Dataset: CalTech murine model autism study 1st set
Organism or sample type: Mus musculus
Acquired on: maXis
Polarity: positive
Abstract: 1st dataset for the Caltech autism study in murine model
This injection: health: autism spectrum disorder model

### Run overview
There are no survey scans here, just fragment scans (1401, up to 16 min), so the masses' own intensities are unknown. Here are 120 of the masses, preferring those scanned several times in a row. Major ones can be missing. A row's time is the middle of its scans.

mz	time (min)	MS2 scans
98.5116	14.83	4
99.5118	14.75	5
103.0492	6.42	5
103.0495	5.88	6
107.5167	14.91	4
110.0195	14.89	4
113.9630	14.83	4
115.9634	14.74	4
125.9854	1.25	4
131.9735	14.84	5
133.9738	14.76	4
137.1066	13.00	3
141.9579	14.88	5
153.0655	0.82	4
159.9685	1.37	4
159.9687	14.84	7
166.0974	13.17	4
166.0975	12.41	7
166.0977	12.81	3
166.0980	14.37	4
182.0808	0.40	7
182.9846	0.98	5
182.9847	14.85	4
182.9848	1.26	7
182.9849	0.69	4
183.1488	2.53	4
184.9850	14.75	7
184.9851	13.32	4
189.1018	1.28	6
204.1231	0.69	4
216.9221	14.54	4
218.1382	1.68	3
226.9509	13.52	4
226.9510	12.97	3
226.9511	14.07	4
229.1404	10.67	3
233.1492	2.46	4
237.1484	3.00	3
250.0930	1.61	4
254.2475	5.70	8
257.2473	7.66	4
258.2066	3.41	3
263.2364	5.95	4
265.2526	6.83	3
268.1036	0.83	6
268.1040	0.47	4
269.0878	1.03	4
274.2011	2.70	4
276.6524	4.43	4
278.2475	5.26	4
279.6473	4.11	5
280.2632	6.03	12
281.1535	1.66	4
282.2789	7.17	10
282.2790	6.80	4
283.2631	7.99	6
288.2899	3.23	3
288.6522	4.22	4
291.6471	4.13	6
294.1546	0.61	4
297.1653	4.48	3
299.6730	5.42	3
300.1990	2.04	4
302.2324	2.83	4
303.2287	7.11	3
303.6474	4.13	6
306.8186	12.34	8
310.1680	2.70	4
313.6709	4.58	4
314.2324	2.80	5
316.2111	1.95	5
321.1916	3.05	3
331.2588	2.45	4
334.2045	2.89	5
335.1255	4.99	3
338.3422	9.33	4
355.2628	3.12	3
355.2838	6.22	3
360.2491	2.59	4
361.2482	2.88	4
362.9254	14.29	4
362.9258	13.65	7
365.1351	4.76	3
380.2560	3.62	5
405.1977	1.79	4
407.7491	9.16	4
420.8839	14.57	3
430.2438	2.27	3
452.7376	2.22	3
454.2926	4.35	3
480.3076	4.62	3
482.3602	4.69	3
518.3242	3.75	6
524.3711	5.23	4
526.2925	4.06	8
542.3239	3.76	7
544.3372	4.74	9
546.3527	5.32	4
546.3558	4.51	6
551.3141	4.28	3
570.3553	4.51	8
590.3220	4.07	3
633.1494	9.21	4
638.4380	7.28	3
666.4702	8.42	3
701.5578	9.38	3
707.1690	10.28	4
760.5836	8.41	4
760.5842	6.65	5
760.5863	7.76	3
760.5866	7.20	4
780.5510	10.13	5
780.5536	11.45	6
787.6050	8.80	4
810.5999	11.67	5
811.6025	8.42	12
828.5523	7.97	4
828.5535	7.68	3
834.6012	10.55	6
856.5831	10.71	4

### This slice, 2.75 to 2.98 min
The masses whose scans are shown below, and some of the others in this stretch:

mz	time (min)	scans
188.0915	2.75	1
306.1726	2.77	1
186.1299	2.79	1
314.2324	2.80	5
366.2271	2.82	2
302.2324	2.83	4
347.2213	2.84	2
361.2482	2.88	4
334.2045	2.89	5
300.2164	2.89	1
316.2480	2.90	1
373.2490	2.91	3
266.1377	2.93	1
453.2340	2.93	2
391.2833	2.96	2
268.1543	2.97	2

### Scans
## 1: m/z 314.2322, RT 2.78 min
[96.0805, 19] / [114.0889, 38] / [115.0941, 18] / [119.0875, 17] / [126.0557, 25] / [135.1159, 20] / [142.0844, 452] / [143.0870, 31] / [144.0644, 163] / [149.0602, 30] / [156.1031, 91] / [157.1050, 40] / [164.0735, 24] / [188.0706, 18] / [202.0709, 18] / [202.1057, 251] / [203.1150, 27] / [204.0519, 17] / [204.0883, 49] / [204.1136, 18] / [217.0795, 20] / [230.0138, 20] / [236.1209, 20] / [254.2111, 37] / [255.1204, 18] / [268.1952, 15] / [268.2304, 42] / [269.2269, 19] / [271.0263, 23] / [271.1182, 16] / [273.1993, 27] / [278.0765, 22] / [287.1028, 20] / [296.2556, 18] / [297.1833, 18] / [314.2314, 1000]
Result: The ion is C17H32NO4+. A better scan would help confirm this. (p = 0.95).
Peak formulas, by exact mass: 96.0805 C6H10N+; 135.1159 C10H15+ loss of C7H17NO4; 142.0844 C7H12NO2+ loss of C10H20O2; 144.0644 C6H10NO3+ loss of C11H22O; 149.0602 C9H9O2+; 202.1057 C9H16NO4+ loss of C8H16; 254.2111 C15H28NO2+ loss of C2H4O2; 314.2314 precursor

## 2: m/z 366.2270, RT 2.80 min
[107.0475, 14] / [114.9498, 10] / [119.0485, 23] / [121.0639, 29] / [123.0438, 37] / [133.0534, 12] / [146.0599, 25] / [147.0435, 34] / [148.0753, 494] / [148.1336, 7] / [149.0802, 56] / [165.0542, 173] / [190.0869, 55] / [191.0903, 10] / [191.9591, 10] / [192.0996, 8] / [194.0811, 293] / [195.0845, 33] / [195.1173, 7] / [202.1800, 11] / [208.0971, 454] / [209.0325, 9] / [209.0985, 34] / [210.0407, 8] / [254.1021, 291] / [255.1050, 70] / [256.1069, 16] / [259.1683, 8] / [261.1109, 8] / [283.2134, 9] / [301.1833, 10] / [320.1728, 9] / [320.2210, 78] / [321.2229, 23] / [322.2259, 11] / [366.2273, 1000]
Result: Likely formula C20H31NO5 ([M+H]+, ion C20H32NO5+). (p = 0.96). Likely class: Carboxylic acids and derivatives.
Peak formulas, by exact mass: 119.0485 C8H7O+; 121.0639 C8H9O+; 123.0438 C7H7O2+; 146.0599 C9H8NO+; 147.0435 C9H7O2+; 148.0753 C9H10NO+; 165.0542 C9H9O3+; 194.0811 C10H12NO3+ loss of C10H20O2; 208.0971 C11H14NO3+ loss of C9H18O2; 254.1021 C12H16NO5+ loss of C8H16; 320.2210 C19H30NO3+ loss of CH2O2; 366.2273 precursor

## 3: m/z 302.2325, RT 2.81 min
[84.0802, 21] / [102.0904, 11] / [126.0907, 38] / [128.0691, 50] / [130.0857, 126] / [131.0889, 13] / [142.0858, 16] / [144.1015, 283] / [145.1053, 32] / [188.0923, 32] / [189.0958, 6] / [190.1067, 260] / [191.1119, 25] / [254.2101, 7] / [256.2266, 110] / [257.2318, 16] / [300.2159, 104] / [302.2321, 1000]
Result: The ion is C16H32NO4+. (p = 0.97). Likely class: Carboxylic acids and derivatives.
Peak formulas, by exact mass: 84.0802 C5H10N+; 126.0907 C7H12NO+ loss of C9H20O3; 128.0691 C6H10NO2+ loss of C10H22O2; 130.0857 C6H12NO2+ loss of C10H20O2; 142.0858 C7H12NO2+ loss of C9H20O2; 144.1015 C7H14NO2+ loss of C9H18O2; 190.1067 C8H16NO4+ loss of C8H16; 256.2266 C15H30NO2+ loss of CH2O2; 302.2321 precursor

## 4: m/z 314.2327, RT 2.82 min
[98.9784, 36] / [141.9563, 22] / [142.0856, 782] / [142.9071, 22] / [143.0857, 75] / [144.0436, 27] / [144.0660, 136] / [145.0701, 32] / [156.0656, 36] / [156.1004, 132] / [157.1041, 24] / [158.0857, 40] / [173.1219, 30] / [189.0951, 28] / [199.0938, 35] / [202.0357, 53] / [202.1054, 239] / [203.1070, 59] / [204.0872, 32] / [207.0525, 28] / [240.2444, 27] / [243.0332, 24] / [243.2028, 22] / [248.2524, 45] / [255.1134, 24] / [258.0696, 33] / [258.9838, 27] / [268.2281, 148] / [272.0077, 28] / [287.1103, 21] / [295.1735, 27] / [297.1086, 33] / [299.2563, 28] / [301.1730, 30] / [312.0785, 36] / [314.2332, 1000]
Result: The ion is C17H32NO4+. (p = 0.97).
Peak formulas, by exact mass: 142.0856 C7H12NO2+ loss of C10H20O2; 143.0857 C11H11+; 144.0660 C6H10NO3+ loss of C11H22O; 156.0656 C7H10NO3+ loss of C10H22O; 156.1004 C8H14NO2+ loss of C9H18O2; 202.1054 C9H16NO4+ loss of C8H16; 314.2332 precursor

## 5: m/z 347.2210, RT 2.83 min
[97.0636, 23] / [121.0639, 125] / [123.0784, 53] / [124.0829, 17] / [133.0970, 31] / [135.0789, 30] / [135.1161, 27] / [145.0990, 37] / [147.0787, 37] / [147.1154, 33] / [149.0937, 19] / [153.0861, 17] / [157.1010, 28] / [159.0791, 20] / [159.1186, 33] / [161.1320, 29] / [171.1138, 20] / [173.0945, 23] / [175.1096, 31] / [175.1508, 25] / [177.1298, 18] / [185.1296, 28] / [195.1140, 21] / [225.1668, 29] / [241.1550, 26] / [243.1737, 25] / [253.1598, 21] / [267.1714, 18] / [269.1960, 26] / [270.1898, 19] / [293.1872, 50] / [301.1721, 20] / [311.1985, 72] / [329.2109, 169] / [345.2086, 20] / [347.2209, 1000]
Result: Tentative: Corticosterone (C21H30O4, [M+H]+), CC12CCC(=O)C=C1CCC1C2C(O)CC2(C)C(C(=O)CO)CCC12, or a close isomer. Belongs to Lipids and lipid-like molecules / Steroids and steroid derivatives.
Peak formulas, by exact mass: 97.0636 C6H9O+; 121.0639 C8H9O+; 135.0789 C9H11O+; 147.0787 C10H11O+; 147.1154 C11H15+; 157.1010 C12H13+ loss of C9H18O4; 173.0945 C12H13O+ loss of C9H18O3; 175.1096 C12H15O+ loss of C9H16O3; 267.1714 C19H23O+; 293.1872 C21H25O+ loss of 3 H2O; 311.1985 C21H27O2+ loss of 2 H2O; 329.2109 C21H29O3+ loss of H2O; 347.2209 precursor

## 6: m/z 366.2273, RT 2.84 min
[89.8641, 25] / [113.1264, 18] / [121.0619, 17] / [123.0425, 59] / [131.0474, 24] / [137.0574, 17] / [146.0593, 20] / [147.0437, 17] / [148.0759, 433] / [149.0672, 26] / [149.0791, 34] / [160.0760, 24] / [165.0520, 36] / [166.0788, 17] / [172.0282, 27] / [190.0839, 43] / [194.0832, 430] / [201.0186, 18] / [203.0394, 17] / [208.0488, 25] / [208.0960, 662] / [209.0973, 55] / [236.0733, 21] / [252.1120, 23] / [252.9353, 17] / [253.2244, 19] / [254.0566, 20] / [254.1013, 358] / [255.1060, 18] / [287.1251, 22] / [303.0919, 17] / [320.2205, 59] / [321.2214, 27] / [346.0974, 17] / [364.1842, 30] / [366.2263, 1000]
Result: Likely formula C20H31NO5 ([M+H]+, ion C20H32NO5+). (p = 0.94). Likely class: Carboxylic acids and derivatives.
Peak formulas, by exact mass: 123.0425 C7H7O2+; 148.0759 C9H10NO+; 190.0839 C11H12NO2+ loss of C9H20O3; 208.0960 C11H14NO3+ loss of C9H18O2; 254.1013 C12H16NO5+ loss of C8H16; 320.2205 C19H30NO3+ loss of CH2O2; 366.2263 precursor

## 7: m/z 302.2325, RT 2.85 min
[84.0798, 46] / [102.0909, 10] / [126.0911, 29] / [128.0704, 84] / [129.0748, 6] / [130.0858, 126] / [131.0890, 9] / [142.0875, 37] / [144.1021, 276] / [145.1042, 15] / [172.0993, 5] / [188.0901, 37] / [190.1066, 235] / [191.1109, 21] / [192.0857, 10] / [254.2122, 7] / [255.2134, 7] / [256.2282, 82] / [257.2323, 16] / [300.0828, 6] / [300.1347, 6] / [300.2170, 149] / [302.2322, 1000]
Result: The ion is C16H32NO4+. (p = 0.97). Likely class: Carboxylic acids and derivatives.
Peak formulas, by exact mass: 84.0798 C5H10N+; 126.0911 C7H12NO+ loss of C9H20O3; 128.0704 C6H10NO2+ loss of C10H22O2; 130.0858 C6H12NO2+ loss of C10H20O2; 144.1021 C7H14NO2+ loss of C9H18O2; 188.0901 C8H14NO4+ loss of C8H18; 190.1066 C8H16NO4+ loss of C8H16; 302.2322 precursor

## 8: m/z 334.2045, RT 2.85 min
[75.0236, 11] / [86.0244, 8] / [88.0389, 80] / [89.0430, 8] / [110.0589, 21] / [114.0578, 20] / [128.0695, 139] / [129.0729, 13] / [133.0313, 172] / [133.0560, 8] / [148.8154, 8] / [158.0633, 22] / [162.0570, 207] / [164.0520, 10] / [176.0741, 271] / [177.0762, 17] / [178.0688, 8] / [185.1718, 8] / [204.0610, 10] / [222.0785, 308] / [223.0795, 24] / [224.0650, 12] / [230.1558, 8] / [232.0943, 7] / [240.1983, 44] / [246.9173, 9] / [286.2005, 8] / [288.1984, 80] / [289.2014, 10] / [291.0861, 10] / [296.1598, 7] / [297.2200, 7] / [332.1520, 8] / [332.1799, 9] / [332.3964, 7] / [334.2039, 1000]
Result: Likely formula C16H31NO4S ([M+H]+, ion C16H32NO4S+). (p = 0.98). Likely class: Carboxylic acids and derivatives.
Peak formulas, by exact mass: 88.0389 C3H6NO2+; 110.0589 C6H8NO+; 128.0695 C6H10NO2+; 133.0313 C5H9O2S+; 158.0633 C7H12NOS+ loss of C9H20O3; 162.0570 C6H12NO2S+ loss of C10H20O2; 176.0741 C7H14NO2S+ loss of C9H18O2; 222.0785 C8H16NO4S+ loss of C8H16; 288.1984 C15H30NO2S+ loss of CH2O2; 334.2039 precursor

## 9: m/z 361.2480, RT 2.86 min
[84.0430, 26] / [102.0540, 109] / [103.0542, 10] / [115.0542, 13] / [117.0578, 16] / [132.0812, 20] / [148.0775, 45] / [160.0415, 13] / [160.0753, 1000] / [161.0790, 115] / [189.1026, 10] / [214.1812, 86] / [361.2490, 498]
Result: Likely formula C21H32N2O3 ([M+H]+, ion C21H33N2O3+). (p = 0.99). Likely class: Indoles and derivatives.
Chance of each structure for C21H32N2O3 [M+H]+: CCCCCCCCOC(=O)CCNCCc1c[nH]c2ccc(O)cc12 (in silico), p=0.09; CCCCC(CC)COC(=O)CCNCCc1c[nH]c2ccc(O)cc12 (in silico), p=0.08; not listed, p=0.83
Peak formulas, by exact mass: 102.0540 C4H8NO2+; 160.0753 C10H10NO+; 361.2490 precursor

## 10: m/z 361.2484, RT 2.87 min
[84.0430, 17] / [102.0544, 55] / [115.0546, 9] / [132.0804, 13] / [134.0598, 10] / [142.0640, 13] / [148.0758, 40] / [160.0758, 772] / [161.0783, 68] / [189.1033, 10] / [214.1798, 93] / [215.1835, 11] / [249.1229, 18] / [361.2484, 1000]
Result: Likely formula C21H32N2O3 ([M+H]+, ion C21H33N2O3+). (p = 0.99). Likely class: Indoles and derivatives.
Chance of each structure for C21H32N2O3 [M+H]+: CCCCCCCCOC(=O)CCNCCc1c[nH]c2ccc(O)cc12 (in silico), p=0.09; CCCCC(CC)COC(=O)CCNCCc1c[nH]c2ccc(O)cc12 (in silico), p=0.08; not listed, p=0.83
Peak formulas, by exact mass: 102.0544 C4H8NO2+; 148.0758 C9H10NO+; 160.0758 C10H10NO+; 214.1798 C12H24NO2+ loss of C9H9NO; 361.2484 precursor

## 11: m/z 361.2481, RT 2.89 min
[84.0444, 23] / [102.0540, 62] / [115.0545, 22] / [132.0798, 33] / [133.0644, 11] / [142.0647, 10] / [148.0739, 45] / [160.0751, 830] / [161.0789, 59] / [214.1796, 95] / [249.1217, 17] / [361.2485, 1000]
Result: Likely formula C21H32N2O3 ([M+H]+, ion C21H33N2O3+). (p = 0.99). Likely class: Indoles and derivatives.
Chance of each structure for C21H32N2O3 [M+H]+: CCCCCCCCOC(=O)CCNCCc1c[nH]c2ccc(O)cc12 (in silico), p=0.09; CCCCC(CC)COC(=O)CCNCCc1c[nH]c2ccc(O)cc12 (in silico), p=0.08; not listed, p=0.83
Peak formulas, by exact mass: 102.0540 C4H8NO2+; 148.0739 C9H10NO+; 160.0751 C10H10NO+; 214.1796 C12H24NO2+ loss of C9H9NO

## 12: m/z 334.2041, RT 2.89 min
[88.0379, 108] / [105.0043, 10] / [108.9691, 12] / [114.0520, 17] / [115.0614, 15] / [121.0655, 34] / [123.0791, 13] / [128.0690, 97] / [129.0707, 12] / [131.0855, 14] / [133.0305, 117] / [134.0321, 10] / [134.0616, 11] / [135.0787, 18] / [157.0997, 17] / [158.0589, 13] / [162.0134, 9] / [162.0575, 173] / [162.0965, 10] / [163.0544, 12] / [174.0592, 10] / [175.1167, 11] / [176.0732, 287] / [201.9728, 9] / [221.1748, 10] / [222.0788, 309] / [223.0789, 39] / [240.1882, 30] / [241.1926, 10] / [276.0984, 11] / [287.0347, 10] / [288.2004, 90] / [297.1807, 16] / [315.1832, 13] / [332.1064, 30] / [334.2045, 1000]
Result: Likely formula C16H31NO4S ([M+H]+, ion C16H32NO4S+). (p = 0.96). Likely class: Carboxylic acids and derivatives.
Peak formulas, by exact mass: 88.0379 C3H6NO2+; 123.0791 C8H11O+; 128.0690 C6H10NO2+; 131.0855 C10H11+; 133.0305 C5H9O2S+; 135.0787 C9H11O+; 157.0997 C12H13+; 162.0575 C6H12NO2S+ loss of C10H20O2; 176.0732 C7H14NO2S+ loss of C9H18O2; 222.0788 C8H16NO4S+ loss of C8H16; 334.2045 precursor

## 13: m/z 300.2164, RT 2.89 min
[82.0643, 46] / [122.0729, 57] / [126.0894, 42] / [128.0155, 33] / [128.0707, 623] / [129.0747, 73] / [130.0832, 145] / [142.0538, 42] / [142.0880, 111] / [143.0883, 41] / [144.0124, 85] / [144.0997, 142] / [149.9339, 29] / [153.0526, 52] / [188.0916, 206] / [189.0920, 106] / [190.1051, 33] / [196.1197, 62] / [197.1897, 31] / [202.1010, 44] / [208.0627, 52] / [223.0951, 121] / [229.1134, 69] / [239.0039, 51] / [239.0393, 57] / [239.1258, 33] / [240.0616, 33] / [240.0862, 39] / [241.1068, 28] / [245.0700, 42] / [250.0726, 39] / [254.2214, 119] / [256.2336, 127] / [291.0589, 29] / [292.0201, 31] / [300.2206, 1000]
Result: Low-mass fragments fit 128.0707 C6H10NO2+, 82.0643 C5H8N+. Formula candidates: C16H30NO4+, score 0.19.

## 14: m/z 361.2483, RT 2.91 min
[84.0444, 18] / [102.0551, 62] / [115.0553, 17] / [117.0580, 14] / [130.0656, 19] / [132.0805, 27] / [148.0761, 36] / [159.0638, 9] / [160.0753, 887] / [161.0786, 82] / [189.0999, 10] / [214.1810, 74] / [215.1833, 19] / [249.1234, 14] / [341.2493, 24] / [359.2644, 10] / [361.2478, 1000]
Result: Likely formula C21H32N2O3 ([M+H]+, ion C21H33N2O3+). (p = 0.99). Likely class: Indoles and derivatives.
Chance of each structure for C21H32N2O3 [M+H]+: CCCCCCCCOC(=O)CCNCCc1c[nH]c2ccc(O)cc12 (in silico), p=0.09; CCCCC(CC)COC(=O)CCNCCc1c[nH]c2ccc(O)cc12 (in silico), p=0.08; not listed, p=0.83
Peak formulas, by exact mass: 102.0551 C4H8NO2+; 148.0761 C9H10NO+; 160.0753 C10H10NO+; 361.2478 precursor

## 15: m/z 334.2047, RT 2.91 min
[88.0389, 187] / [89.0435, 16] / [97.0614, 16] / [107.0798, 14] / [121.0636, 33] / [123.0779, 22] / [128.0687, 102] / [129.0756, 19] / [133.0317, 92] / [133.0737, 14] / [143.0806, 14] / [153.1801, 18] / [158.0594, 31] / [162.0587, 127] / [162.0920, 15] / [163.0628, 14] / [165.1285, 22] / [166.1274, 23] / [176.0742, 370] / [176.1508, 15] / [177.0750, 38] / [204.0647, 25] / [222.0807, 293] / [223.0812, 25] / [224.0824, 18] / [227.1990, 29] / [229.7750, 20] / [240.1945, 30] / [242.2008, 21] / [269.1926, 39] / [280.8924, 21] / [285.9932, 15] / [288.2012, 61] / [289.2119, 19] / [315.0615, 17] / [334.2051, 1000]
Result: Likely formula C16H31NO4S ([M+H]+, ion C16H32NO4S+). (p = 0.95). Likely class: Carboxylic acids and derivatives.
Peak formulas, by exact mass: 88.0389 C3H6NO2+; 121.0636 C8H9O+; 133.0317 C5H9O2S+; 162.0587 C6H12NO2S+ loss of C10H20O2; 176.0742 C7H14NO2S+ loss of C9H18O2; 227.1990 C14H27O2+ loss of C2H5NO2S; 240.1945 C14H26NO2+ loss of C2H6O2S; 334.2051 precursor

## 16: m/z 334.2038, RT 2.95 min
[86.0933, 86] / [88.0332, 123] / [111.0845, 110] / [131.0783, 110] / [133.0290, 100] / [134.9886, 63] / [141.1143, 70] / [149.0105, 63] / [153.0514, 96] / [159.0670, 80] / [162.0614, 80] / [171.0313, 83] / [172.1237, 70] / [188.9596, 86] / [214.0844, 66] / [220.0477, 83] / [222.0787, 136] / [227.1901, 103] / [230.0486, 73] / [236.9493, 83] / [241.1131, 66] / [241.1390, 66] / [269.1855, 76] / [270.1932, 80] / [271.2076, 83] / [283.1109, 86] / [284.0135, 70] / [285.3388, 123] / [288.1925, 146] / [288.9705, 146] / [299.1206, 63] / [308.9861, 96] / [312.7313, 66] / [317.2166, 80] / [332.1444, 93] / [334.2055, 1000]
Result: The ion is C16H32NO4S+. A better scan would help confirm this.

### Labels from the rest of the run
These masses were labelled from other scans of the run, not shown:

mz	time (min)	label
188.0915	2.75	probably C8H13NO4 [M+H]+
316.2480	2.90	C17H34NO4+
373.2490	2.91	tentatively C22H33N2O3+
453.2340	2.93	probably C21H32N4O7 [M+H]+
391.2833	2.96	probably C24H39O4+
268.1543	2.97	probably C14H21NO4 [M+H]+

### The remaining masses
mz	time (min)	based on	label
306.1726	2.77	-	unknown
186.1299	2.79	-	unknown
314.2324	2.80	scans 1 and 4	probably C17H32NO4+
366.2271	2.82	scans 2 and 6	probably C20H31NO5 [M+H]+
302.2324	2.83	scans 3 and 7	C16H32NO4+
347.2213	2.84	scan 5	tentatively Corticosterone or an isomer, C21H30O4 [M+H]+
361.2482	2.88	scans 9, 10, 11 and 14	probably C21H32N2O3 [M+H]+
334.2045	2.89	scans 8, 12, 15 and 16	probably C16H31NO4S [M+H]+
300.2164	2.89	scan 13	unknown
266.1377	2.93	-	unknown